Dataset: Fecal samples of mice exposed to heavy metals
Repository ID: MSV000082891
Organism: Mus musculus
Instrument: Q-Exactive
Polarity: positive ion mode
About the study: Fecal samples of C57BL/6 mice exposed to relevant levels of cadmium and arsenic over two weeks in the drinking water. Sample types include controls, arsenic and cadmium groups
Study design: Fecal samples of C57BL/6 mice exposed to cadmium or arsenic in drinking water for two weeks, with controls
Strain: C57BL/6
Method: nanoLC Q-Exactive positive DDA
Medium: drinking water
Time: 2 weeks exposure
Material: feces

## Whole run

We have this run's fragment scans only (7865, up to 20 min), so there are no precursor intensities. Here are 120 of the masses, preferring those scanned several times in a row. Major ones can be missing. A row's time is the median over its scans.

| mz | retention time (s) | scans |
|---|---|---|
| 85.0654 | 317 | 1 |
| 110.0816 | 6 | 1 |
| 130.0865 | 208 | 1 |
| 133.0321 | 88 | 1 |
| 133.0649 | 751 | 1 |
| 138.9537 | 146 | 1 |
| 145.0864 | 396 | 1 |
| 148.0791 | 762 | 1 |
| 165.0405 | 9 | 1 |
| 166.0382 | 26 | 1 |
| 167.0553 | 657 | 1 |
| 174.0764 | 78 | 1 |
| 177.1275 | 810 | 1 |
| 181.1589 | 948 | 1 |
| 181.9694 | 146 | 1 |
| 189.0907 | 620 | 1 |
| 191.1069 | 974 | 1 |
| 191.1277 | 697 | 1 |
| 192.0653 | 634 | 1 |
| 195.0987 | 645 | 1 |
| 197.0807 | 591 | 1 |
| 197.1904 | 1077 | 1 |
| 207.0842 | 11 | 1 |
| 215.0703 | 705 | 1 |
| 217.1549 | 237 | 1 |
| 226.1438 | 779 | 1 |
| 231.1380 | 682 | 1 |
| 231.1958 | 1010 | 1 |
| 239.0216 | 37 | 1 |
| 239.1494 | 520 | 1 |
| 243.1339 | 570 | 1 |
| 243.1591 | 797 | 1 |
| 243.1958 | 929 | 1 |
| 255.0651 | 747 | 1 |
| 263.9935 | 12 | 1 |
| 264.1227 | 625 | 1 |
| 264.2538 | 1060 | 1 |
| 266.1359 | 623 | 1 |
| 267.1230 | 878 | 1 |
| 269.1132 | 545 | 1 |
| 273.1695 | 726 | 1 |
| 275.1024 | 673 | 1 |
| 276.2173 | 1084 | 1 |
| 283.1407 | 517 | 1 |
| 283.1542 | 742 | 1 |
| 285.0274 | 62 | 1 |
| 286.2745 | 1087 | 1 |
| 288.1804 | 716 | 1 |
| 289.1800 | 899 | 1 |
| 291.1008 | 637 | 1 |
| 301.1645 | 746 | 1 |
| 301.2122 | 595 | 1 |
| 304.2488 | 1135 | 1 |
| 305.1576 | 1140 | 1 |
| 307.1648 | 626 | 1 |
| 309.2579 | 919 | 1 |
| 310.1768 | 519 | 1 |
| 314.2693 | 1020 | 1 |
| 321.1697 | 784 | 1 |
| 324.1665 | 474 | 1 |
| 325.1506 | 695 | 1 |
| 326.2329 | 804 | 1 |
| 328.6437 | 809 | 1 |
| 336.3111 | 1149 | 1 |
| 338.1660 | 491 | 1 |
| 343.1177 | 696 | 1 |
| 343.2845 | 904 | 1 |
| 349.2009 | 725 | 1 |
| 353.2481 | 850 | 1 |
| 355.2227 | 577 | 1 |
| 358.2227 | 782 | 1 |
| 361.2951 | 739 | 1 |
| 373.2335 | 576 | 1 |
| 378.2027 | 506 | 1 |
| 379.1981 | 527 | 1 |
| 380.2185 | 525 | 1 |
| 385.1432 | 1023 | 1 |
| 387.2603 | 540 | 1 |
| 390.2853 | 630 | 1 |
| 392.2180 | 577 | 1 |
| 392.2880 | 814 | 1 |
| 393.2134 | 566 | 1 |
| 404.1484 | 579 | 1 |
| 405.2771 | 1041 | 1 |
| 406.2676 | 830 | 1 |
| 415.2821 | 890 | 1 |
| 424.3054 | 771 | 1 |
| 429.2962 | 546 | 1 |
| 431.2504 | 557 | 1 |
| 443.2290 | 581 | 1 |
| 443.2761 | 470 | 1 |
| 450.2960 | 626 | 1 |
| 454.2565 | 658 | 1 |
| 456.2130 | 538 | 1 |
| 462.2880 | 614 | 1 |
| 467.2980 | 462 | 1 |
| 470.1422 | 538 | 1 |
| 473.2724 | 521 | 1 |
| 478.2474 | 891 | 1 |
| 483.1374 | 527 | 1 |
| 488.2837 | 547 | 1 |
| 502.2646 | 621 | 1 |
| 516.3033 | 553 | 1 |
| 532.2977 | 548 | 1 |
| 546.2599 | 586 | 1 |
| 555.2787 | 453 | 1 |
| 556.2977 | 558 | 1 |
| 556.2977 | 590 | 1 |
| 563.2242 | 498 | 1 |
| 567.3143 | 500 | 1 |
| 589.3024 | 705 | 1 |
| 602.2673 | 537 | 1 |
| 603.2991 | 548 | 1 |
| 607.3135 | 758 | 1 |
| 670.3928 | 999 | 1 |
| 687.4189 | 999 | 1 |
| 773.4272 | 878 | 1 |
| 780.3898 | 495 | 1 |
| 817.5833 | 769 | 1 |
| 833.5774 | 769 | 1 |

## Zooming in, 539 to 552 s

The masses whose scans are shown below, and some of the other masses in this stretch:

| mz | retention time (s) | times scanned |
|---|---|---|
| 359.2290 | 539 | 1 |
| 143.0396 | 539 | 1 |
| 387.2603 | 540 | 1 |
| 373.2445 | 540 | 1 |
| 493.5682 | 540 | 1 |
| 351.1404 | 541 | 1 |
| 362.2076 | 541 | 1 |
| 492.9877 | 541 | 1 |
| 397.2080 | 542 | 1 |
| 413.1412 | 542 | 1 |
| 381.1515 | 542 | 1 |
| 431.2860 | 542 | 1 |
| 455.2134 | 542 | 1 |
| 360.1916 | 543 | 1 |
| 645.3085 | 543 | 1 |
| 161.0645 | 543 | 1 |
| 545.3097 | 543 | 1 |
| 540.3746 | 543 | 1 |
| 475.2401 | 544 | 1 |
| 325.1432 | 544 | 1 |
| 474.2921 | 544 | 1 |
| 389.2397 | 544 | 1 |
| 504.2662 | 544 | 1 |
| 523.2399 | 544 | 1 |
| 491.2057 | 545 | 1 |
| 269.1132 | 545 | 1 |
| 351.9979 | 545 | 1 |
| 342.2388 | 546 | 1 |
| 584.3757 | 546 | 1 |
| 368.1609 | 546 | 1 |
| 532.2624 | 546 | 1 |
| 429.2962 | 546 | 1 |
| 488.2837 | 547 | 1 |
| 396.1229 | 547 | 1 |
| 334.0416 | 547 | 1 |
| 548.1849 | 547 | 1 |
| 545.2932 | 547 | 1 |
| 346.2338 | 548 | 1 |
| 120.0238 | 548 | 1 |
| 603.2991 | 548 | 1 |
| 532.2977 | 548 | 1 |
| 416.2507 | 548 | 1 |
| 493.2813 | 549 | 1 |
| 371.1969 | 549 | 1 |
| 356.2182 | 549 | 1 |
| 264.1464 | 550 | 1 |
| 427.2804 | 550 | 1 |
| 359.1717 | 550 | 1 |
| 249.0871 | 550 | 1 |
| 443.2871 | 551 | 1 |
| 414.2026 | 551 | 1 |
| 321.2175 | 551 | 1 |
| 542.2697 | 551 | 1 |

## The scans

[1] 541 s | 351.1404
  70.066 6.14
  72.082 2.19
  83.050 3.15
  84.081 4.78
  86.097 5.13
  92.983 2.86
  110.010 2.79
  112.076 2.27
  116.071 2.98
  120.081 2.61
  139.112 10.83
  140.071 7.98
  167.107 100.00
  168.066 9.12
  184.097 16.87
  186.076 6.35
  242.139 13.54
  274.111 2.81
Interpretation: Formula candidates: C13H23N2O9+, score 0.72. Top candidate: [M+H]+ of C13H22N2O9. If C13H23N2O9+: peaks explained: 242.139 C12H20NO4+, 186.076 C8H12NO4+, 184.097 C9H14NO3+, 168.066 C8H10NO3+, 167.107 C10H15O2+, 140.071 C7H10NO2+, 139.112 C9H15O+, 86.097 C5H12N+, 84.081 C5H10N+, 70.066 C4H8N+. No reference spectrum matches.

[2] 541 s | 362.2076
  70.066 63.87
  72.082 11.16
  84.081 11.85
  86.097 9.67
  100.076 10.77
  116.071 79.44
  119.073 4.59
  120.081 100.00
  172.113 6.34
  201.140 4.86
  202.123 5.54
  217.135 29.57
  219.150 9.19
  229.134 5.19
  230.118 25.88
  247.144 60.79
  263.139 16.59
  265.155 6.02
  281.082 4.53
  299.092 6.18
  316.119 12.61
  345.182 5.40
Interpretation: C19H28N3O4+; most likely C19H27N3O4 as [M+H]+. No structure assigned. Class: Carboxylic acids and derivatives.
Peak formulas, by exact mass: 345.182 C19H25N2O4+ (NH3 lost); 265.155 C14H21N2O3+ (C5H7NO lost); 263.139 C14H19N2O3+ (C5H9NO lost); 247.144 C14H19N2O2+ (C5H9NO2 lost); 230.118 C14H16NO2+ (C5H12N2O2 lost); 229.134 C14H17N2O+ (C5H11NO3 lost); 219.150 C13H19N2O+ (C6H9NO3 lost); 217.135 C13H17N2O+ (C6H11NO3 lost); 202.123 C13H16NO+ (C6H12N2O3 lost); 201.140 C13H17N2+ (C6H11NO4 lost); 172.113 C12H14N+ (C7H14N2O4 lost); 120.081 C8H10N+; 116.071 C5H10NO2+; 100.076 C5H10NO+; 86.097 C5H12N+; 84.081 C5H10N+; 72.082 C4H10N+; 70.066 C4H8N+
Candidates for C19H27N3O4 [M+H]+, with the chance of each: NCCCCC(=O)NC(Cc1ccccc1)C(=O)N1CCCC1C(=O)O (in silico) 0.17; Val-Phe-Pro, CC(C)C(N)C(=O)NC(Cc1ccccc1)C(=O)N1CCCC1C(=O)O 0.04; other 0.79

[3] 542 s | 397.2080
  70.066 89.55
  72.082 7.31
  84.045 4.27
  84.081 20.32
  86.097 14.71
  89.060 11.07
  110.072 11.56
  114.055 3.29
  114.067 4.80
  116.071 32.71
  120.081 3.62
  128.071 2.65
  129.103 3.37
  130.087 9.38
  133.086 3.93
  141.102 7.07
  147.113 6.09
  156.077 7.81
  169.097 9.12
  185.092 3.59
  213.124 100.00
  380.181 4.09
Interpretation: C18H29N4O6+; most likely C18H28N4O6 as [M+H]+. No structure assigned. Class: Polypeptides.
Peak formulas, by exact mass: 213.124 C10H17N2O3+ (C8H12N2O3 lost); 169.097 C8H13N2O2+; 156.077 C6H10N3O2+; 147.113 C6H15N2O2+; 141.102 C7H13N2O+; 130.087 C6H12NO2+; 116.071 C5H10NO2+; 114.067 C4H8N3O+; 110.072 C5H8N3+; 89.060 C4H9O2+; 86.097 C5H12N+; 84.081 C5H10N+; 84.045 C4H6NO+; 72.082 C4H10N+; 70.066 C4H8N+
Candidates for C18H28N4O6 [M+H]+, with the chance of each: CC(=O)NC(C)C(=O)NC(C)C(=O)N1CCCC1C(=O)N1CCCC1C(=O)O (in silico) 0.13; other 0.87

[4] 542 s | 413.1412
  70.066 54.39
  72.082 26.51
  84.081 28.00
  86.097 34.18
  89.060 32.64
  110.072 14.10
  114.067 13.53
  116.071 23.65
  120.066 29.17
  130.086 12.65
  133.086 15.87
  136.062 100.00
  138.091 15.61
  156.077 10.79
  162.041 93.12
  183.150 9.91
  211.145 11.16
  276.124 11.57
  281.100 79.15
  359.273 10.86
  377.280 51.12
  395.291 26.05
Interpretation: [M+H]+ of C15H20N6O8; best candidate, uncertain: N6-Threonylcarbamoyladenosine, CC(O)C(NC(=O)Nc1ncnc2c1ncn2C1OC(CO)C(O)C1O)C(=O)O.
Peak formulas, by exact mass: 276.124 C13H16N4O3+•; 211.145 C11H19N2O2+; 156.077 C6H10N3O2+; 138.091 C8H12NO+; 133.086 C6H13O3+; 130.086 C6H12NO2+; 120.066 C4H10NO3+; 116.071 C5H10NO2+; 114.067 C4H8N3O+; 110.072 C5H8N3+; 89.060 C4H9O2+; 86.097 C5H12N+; 84.081 C5H10N+; 72.082 C4H10N+; 70.066 C4H8N+
Candidates for C15H20N6O8 [M+H]+, with the chance of each: N6-Threonylcarbamoyladenosine, CC(O)C(NC(=O)Nc1ncnc2c1ncn2C1OC(CO)C(O)C1O)C(=O)O 0.69; CC(O)C(NC(=O)Nc1ncnc2nc[nH]c12)C(=O)OC1OC(CO)C(O)C1O 0.03; other 0.28

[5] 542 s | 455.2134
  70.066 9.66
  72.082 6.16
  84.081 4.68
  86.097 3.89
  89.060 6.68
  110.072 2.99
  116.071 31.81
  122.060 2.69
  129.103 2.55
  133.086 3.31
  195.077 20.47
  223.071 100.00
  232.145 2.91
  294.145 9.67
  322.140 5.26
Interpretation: Tentative composition C20H31N4O8+. The call may need more than this one scan.
Peak formulas, by exact mass: 322.140 C15H20N3O5+ (C5H11NO3 lost); 294.145 C14H20N3O4+ (C6H11NO4 lost); 223.071 C10H11N2O4+; 195.077 C9H11N2O3+; 116.071 C5H10NO2+; 89.060 C4H9O2+; 84.081 C5H10N+; 72.082 C4H10N+; 70.066 C4H8N+

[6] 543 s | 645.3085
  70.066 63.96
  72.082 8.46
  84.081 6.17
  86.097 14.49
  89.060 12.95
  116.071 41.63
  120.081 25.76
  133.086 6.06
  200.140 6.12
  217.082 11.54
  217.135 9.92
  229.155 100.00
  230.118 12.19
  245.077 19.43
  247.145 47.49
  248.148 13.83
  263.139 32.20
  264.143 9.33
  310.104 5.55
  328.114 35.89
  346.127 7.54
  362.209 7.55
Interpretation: Low-mass fragments fit 120.081 C8H10N+, 116.071 C5H10NO2+, 89.060 C4H9O2+, 86.097 C5H12N+, 84.081 C5H10N+, 72.082 C4H10N+, 70.066 C4H8N+. Commonly read as 120.081 (phenylalanine immonium), 70.066 (proline immonium), though other structures fit. Formula: undetermined. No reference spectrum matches.

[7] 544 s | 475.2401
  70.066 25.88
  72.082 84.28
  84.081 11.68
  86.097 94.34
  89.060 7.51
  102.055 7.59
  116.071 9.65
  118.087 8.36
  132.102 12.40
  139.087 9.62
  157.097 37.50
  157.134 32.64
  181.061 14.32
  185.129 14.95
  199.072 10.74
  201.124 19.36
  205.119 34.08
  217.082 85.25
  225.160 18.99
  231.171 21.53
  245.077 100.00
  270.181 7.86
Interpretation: C20H35N4O9+; most likely C20H34N4O9 as [M+H]+. No structure assigned.
Peak formulas, by exact mass: 270.181 C13H24N3O3+; 245.077 C9H13N2O6+; 231.171 C11H23N2O3+; 225.160 C12H21N2O2+; 217.082 C8H13N2O5+; 205.119 C8H17N2O4+; 201.124 C9H17N2O3+; 199.072 C8H11N2O4+; 185.129 C9H17N2O2+; 181.061 C8H9N2O3+; 157.134 C8H17N2O+; 157.097 C7H13N2O2+; 139.087 C7H11N2O+; 132.102 C6H14NO2+; 118.087 C5H12NO2+; 116.071 C5H10NO2+; 102.055 C4H8NO2+; 89.060 C4H9O2+; 86.097 C5H12N+; 84.081 C5H10N+; 72.082 C4H10N+; 70.066 C4H8N+

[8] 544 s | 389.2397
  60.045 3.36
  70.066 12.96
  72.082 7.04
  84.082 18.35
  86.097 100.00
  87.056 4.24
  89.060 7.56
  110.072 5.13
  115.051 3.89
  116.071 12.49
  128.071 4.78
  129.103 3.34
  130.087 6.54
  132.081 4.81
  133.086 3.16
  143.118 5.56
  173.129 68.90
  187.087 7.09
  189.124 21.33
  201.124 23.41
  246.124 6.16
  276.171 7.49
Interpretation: C17H33N4O6+; most likely C17H32N4O6 as [M+H]+. No structure assigned. Class: Polypeptides.
Peak formulas, by exact mass: 276.171 C15H22N3O2+; 201.124 C9H17N2O3+ (C8H16N2O3 lost); 189.124 C8H17N2O3+; 187.087 C11H11N2O+; 173.129 C8H17N2O2+; 143.118 C7H15N2O+; 132.081 C9H10N+; 130.087 C6H12NO2+; 128.071 C6H10NO2+; 116.071 C5H10NO2+; 110.072 C5H8N3+; 89.060 C4H9O2+; 87.056 C3H7N2O+; 86.097 C5H12N+; 84.082 C5H10N+; 72.082 C4H10N+; 70.066 C4H8N+

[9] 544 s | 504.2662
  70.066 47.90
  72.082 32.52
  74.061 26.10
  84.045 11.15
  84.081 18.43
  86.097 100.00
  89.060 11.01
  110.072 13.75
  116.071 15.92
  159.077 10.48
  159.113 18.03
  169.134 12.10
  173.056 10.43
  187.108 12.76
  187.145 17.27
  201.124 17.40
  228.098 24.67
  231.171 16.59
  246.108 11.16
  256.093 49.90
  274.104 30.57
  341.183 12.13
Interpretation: C21H38N5O9+; most likely C21H37N5O9 as [M+H]+. No structure assigned. A better scan would help confirm this.
Peak formulas, by exact mass: 274.104 C10H16N3O6+; 256.093 C10H14N3O5+; 246.108 C9H16N3O5+; 231.171 C11H23N2O3+; 228.098 C9H14N3O4+; 201.124 C9H17N2O3+; 187.145 C9H19N2O2+; 187.108 C8H15N2O3+; 173.056 C6H9N2O4+; 169.134 C9H17N2O+; 159.113 C7H15N2O2+; 159.077 C6H11N2O3+; 116.071 C5H10NO2+; 110.072 C5H8N3+; 89.060 C4H9O2+; 86.097 C5H12N+; 84.081 C5H10N+; 84.045 C4H6NO+; 74.061 C3H8NO+; 72.082 C4H10N+; 70.066 C4H8N+

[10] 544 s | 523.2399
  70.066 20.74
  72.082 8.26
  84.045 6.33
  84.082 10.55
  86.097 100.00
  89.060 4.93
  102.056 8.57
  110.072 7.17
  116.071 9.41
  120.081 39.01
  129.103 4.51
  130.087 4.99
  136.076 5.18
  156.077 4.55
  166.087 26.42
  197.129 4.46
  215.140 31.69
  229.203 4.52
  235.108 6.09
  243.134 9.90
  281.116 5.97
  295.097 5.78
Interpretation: C24H35N4O9+; most likely C24H34N4O9 as [M+H]+. No structure assigned.
Peak formulas, by exact mass: 281.116 C13H17N2O5+; 243.134 C11H19N2O4+; 235.108 C12H15N2O3+; 229.203 C11H25N4O+; 215.140 C10H19N2O3+; 197.129 C10H17N2O2+; 166.087 C9H12NO2+; 156.077 C6H10N3O2+; 136.076 C8H10NO+; 130.087 C6H12NO2+; 129.103 C6H13N2O+; 120.081 C8H10N+; 116.071 C5H10NO2+; 110.072 C5H8N3+; 102.056 C4H8NO2+; 89.060 C4H9O2+; 86.097 C5H12N+; 84.082 C5H10N+; 84.045 C4H6NO+; 72.082 C4H10N+; 70.066 C4H8N+

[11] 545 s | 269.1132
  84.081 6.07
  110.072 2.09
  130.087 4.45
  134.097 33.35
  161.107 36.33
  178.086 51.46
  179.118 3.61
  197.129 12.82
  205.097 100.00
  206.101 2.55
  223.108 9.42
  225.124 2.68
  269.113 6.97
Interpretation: The ion is C12H17N2O5+.
Peak formulas, by exact mass: 269.113 precursor; 223.108 C11H15N2O3+ (CH2O2 lost); 205.097 C11H13N2O2+ (CH2O2 + H2O lost); 197.129 C10H17N2O2+ (C2O3 lost); 178.086 C10H12NO2+ (C2H5NO3 lost); 161.107 C10H13N2+ (C2H4O5 lost); 134.097 C9H12N+ (C3H5NO5 lost); 130.087 C6H12NO2+ (C6H5NO3 lost); 84.081 C5H10N+ (C7H7NO5 lost)

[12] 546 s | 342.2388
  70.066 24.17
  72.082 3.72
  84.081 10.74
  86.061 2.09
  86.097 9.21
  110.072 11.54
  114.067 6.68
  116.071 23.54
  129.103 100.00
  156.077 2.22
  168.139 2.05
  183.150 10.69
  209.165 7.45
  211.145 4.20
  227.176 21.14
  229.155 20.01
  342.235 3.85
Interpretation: C17H32N3O4+; most likely C17H31N3O4 as [M+H]+. No structure assigned.
Peak formulas, by exact mass: 229.155 C11H21N2O3+ (C6H11NO lost); 227.176 C12H23N2O2+ (C5H9NO2 lost); 211.145 C11H19N2O2+ (C6H13NO2 lost); 209.165 C12H21N2O+ (C5H11NO3 lost); 183.150 C10H19N2O+ (C7H13NO3 lost); 129.103 C6H13N2O+; 116.071 C5H10NO2+; 114.067 C4H8N3O+; 110.072 C5H8N3+; 86.097 C5H12N+; 84.081 C5H10N+; 70.066 C4H8N+
Candidates for C17H31N3O4 [M+H]+, with the chance of each: Ile-Ile-Pro, CCC(C)C(N)C(=O)NC(C(=O)N1CCCC1C(=O)O)C(C)CC 0.09; Ile-Leu-Pro, CCC(C)C(N)C(=O)NC(CC(C)C)C(=O)N1CCCC1C(=O)O 0.05; Leu-Ile-Pro, CCC(C)C(NC(=O)C(N)CC(C)C)C(=O)N1CCCC1C(=O)O 0.05; Leu-Leu-Pro, CC(C)CC(N)C(=O)NC(CC(C)C)C(=O)N1CCCC1C(=O)O 0.04; other 0.77

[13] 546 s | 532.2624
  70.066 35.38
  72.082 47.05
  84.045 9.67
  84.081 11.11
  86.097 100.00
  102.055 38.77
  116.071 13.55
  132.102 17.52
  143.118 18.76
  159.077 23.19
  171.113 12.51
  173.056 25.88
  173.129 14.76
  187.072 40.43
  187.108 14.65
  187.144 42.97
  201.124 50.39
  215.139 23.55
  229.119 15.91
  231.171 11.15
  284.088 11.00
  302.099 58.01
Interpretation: C22H38N5O10+; most likely C22H37N5O10 as [M+H]+. No structure assigned.
Peak formulas, by exact mass: 302.099 C11H16N3O7+; 284.088 C11H14N3O6+; 231.171 C11H23N2O3+; 229.119 C10H17N2O4+; 215.139 C10H19N2O3+; 201.124 C9H17N2O3+; 187.144 C9H19N2O2+; 187.108 C8H15N2O3+; 187.072 C7H11N2O4+; 173.129 C8H17N2O2+; 173.056 C6H9N2O4+; 171.113 C8H15N2O2+; 159.077 C6H11N2O3+; 143.118 C7H15N2O+; 132.102 C6H14NO2+; 116.071 C5H10NO2+; 102.055 C4H8NO2+; 86.097 C5H12N+; 84.081 C5H10N+; 84.045 C4H6NO+; 72.082 C4H10N+; 70.066 C4H8N+

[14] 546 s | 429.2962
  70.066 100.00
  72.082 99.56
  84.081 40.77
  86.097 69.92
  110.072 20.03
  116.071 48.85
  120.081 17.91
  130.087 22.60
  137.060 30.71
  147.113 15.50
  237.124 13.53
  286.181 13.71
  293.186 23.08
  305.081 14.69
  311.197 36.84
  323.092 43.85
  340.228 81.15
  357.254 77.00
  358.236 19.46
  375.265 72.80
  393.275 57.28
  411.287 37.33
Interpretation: C22H41N2O6+; most likely C22H40N2O6 as [M+H]+. No structure assigned.
Peak formulas, by exact mass: 411.287 C22H39N2O5+ (H2O lost); 393.275 C22H37N2O4+ (2 H2O lost); 375.265 C22H35N2O3+ (3 H2O lost); 357.254 C22H33N2O2+; 340.228 C22H30NO2+; 311.197 C16H27N2O4+ (C6H14O2 lost); 147.113 C6H15N2O2+; 137.060 C8H9O2+; 130.087 C6H12NO2+; 120.081 C8H10N+; 116.071 C5H10NO2+; 86.097 C5H12N+; 84.081 C5H10N+; 72.082 C4H10N+; 70.066 C4H8N+

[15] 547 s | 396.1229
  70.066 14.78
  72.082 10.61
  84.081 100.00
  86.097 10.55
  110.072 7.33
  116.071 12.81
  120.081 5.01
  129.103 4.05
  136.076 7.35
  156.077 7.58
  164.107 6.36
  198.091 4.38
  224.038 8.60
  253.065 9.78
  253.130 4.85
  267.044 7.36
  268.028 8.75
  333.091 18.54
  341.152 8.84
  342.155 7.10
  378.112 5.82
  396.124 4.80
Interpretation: C17H22N3O6S+; most likely C17H21N3O6S as [M+H]+. No structure assigned.
Peak formulas, by exact mass: 396.124 precursor; 378.112 C17H20N3O5S+ (H2O lost); 333.091 C16H17N2O4S+ (CH5NO2 lost); 268.028 C11H10NO5S+ (C6H12N2O lost); 267.044 C11H11N2O4S+ (C6H11NO2 lost); 253.065 C11H13N2O3S+ (C6H9NO3 lost); 224.038 C10H10NO3S+ (C7H12N2O3 lost); 198.091 C5H16N3O3S+ (C12H6O3 lost); 164.107 C10H14NO+; 156.077 C6H10N3O2+; 136.076 C8H10NO+; 129.103 C6H13N2O+; 120.081 C8H10N+; 116.071 C5H10NO2+; 110.072 C5H8N3+; 86.097 C5H12N+; 84.081 C5H10N+; 72.082 C4H10N+; 70.066 C4H8N+

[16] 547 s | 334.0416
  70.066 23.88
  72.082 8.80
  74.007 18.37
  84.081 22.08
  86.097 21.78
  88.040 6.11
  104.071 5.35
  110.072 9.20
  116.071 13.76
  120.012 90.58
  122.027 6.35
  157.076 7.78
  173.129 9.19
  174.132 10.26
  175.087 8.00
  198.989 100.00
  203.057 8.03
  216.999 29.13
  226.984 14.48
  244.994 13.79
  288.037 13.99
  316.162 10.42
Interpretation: C12H16NO6S2+; most likely C12H15NO6S2 as [M+H]+. No structure assigned. Class: Carboxylic acids and derivatives.
Peak formulas, by exact mass: 288.037 C11H14NO4S2+ (CH2O2 lost); 244.994 C9H9O4S2+ (C3H7NO2 lost); 226.984 C9H7O3S2+ (C3H9NO3 lost); 216.999 C8H9O3S2+ (C4H7NO3 lost); 198.989 C8H7O2S2+ (C4H9NO4 lost); 122.027 C3H8NO2S+; 120.012 C3H6NO2S+; 116.071 C5H10NO2+; 104.071 C4H10NO2+; 88.040 C3H6NO2+; 86.097 C5H12N+; 84.081 C5H10N+; 74.007 C2H4NS+; 72.082 C4H10N+; 70.066 C4H8N+
Candidates for C12H15NO6S2 [M+H]+, with the chance of each: NC(CSSC(Cc1ccc(O)c(O)c1)C(=O)O)C(=O)O (in silico) 0.19; other 0.81

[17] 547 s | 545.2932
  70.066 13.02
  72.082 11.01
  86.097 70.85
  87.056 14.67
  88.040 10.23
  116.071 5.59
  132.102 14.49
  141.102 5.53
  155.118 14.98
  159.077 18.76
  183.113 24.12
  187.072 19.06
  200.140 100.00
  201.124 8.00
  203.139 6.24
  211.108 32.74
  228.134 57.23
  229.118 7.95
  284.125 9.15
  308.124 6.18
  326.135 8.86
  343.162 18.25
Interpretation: C23H41N6O9+; most likely C23H40N6O9 as [M+H]+. No structure assigned. Class: Carboxylic acids and derivatives.
Peak formulas, by exact mass: 343.162 C14H23N4O6+; 326.135 C14H20N3O6+; 308.124 C14H18N3O5+; 284.125 C12H18N3O5+; 229.118 C10H17N2O4+; 228.134 C10H18N3O3+; 211.108 C10H15N2O3+; 203.139 C9H19N2O3+; 201.124 C9H17N2O3+; 200.140 C9H18N3O2+; 187.072 C7H11N2O4+; 183.113 C9H15N2O2+; 159.077 C6H11N2O3+; 155.118 C8H15N2O+; 141.102 C7H13N2O+; 132.102 C6H14NO2+; 116.071 C5H10NO2+; 88.040 C3H6NO2+; 87.056 C3H7N2O+; 86.097 C5H12N+; 72.082 C4H10N+; 70.066 C4H8N+

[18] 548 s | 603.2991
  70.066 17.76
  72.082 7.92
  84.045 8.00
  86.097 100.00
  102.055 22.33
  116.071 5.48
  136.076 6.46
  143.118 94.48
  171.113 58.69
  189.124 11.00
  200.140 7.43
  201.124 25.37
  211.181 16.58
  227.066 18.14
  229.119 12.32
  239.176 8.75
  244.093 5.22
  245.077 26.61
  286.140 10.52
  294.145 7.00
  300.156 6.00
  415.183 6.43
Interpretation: C25H43N6O11+; most likely C25H42N6O11 as [M+H]+. No structure assigned. Class: Carboxylic acids and derivatives.
Peak formulas, by exact mass: 415.183 C17H27N4O8+ (C8H16N2O3 lost); 300.156 C13H22N3O5+; 294.145 C14H20N3O4+; 286.140 C12H20N3O5+; 245.077 C9H13N2O6+; 244.093 C9H14N3O5+; 239.176 C13H23N2O2+; 229.119 C10H17N2O4+; 227.066 C9H11N2O5+; 211.181 C12H23N2O+; 201.124 C9H17N2O3+; 200.140 C9H18N3O2+; 189.124 C8H17N2O3+; 171.113 C8H15N2O2+; 143.118 C7H15N2O+; 136.076 C8H10NO+; 116.071 C5H10NO2+; 102.055 C4H8NO2+; 86.097 C5H12N+; 84.045 C4H6NO+; 72.082 C4H10N+; 70.066 C4H8N+

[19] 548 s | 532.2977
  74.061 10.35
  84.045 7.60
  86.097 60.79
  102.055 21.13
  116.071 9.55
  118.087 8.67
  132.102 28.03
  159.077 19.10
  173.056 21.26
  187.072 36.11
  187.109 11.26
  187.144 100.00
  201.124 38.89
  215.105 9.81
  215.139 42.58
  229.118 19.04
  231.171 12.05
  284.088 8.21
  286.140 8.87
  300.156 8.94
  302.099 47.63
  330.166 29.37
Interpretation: C23H42N5O9+; most likely C23H41N5O9 as [M+H]+. No structure assigned.
Peak formulas, by exact mass: 330.166 C14H24N3O6+; 302.099 C11H16N3O7+; 300.156 C13H22N3O5+; 286.140 C12H20N3O5+; 284.088 C11H14N3O6+; 231.171 C11H23N2O3+; 229.118 C10H17N2O4+; 215.139 C10H19N2O3+; 201.124 C9H17N2O3+; 187.144 C9H19N2O2+; 187.109 C8H15N2O3+; 187.072 C7H11N2O4+; 173.056 C6H9N2O4+; 159.077 C6H11N2O3+; 132.102 C6H14NO2+; 118.087 C5H12NO2+; 116.071 C5H10NO2+; 102.055 C4H8NO2+; 86.097 C5H12N+; 84.045 C4H6NO+; 74.061 C3H8NO+

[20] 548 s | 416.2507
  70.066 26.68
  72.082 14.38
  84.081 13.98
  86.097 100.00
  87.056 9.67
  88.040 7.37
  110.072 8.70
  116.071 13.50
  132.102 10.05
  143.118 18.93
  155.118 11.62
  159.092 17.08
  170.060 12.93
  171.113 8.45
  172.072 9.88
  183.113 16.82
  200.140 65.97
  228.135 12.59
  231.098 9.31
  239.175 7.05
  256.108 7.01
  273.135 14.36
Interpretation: C18H34N5O6+; most likely C18H33N5O6 as [M+H]+. No structure assigned.
Peak formulas, by exact mass: 273.135 C13H21O6+ (C5H13N5 lost); 239.175 C13H23N2O2+ (C5H11N3O4 lost); 231.098 C9H15N2O5+ (C9H19N3O lost); 228.135 C10H18N3O3+ (C8H16N2O3 lost); 200.140 C9H18N3O2+; 183.113 C9H15N2O2+; 172.072 C6H10N3O3+; 171.113 C8H15N2O2+; 170.060 C11H8NO+; 159.092 C10H11N2+; 155.118 C8H15N2O+; 143.118 C7H15N2O+; 132.102 C6H14NO2+; 116.071 C5H10NO2+; 110.072 C5H8N3+; 88.040 C3H6NO2+; 87.056 C3H7N2O+; 86.097 C5H12N+; 84.081 C5H10N+; 72.082 C4H10N+; 70.066 C4H8N+

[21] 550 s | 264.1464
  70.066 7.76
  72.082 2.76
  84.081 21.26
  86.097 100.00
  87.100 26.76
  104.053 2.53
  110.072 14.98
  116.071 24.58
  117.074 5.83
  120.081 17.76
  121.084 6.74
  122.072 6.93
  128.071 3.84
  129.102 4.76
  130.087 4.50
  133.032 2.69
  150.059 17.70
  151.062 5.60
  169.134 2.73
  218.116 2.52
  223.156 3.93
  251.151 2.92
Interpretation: Tentatively Leu-met, CSCCC(NC(=O)C(N)CC(C)C)C(=O)O or a related isomer (C11H22N2O3S, [M+H]+). What was isolated is the M+1 isotope of that ion.

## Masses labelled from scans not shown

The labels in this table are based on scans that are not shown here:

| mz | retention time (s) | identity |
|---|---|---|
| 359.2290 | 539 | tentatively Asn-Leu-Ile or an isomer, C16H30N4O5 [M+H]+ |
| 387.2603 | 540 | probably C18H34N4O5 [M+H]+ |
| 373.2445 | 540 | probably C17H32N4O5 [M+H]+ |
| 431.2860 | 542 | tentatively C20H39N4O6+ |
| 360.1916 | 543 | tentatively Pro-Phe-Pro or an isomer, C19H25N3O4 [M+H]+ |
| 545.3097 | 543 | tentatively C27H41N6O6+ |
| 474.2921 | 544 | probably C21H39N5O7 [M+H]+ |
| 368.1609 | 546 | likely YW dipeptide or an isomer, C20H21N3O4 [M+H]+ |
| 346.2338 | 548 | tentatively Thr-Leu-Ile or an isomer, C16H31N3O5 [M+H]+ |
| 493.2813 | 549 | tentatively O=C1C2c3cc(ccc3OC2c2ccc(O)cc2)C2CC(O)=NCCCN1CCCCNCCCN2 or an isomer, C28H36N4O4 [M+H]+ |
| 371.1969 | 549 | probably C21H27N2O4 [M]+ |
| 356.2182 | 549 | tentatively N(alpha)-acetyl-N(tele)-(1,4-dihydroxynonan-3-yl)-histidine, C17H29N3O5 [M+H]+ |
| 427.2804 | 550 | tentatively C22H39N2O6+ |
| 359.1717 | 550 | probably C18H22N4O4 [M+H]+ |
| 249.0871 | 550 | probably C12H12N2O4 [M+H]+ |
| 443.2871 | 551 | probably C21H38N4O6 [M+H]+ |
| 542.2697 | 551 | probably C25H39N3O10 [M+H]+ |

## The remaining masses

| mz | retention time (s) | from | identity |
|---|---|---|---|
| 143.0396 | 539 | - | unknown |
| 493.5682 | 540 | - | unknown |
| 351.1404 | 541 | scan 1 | unknown |
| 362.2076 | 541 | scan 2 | probably C19H27N3O4 [M+H]+ |
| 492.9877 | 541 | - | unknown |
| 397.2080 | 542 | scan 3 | probably C18H28N4O6 [M+H]+ |
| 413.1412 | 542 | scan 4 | tentatively N6-Threonylcarbamoyladenosine, C15H20N6O8 [M+H]+ |
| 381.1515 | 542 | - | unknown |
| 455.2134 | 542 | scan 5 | tentatively C20H31N4O8+ |
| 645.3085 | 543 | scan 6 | unknown |
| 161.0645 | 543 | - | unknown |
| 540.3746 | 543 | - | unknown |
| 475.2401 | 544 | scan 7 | probably C20H34N4O9 [M+H]+ |
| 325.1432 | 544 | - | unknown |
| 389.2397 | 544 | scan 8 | probably C17H32N4O6 [M+H]+ |
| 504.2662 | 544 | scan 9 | probably C21H37N5O9 [M+H]+ |
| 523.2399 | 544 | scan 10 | probably C24H34N4O9 [M+H]+ |
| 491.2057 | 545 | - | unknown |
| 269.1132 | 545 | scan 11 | C12H17N2O5+ |
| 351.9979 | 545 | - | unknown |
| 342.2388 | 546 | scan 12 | probably C17H31N3O4 [M+H]+ |
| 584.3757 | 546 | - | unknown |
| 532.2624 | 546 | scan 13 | probably C22H37N5O10 [M+H]+ |
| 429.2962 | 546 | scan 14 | probably C22H40N2O6 [M+H]+ |
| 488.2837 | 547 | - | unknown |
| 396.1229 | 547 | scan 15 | probably C17H21N3O6S [M+H]+ |
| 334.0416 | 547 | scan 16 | probably C12H15NO6S2 [M+H]+ |
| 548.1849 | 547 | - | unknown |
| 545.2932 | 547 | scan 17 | probably C23H40N6O9 [M+H]+ |
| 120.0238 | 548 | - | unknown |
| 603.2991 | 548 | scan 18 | probably C25H42N6O11 [M+H]+ |
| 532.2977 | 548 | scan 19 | probably C23H41N5O9 [M+H]+ |
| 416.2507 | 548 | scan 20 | probably C18H33N5O6 [M+H]+ |
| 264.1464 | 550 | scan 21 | perhaps an isotope peak of C11H23N2O3S+ |
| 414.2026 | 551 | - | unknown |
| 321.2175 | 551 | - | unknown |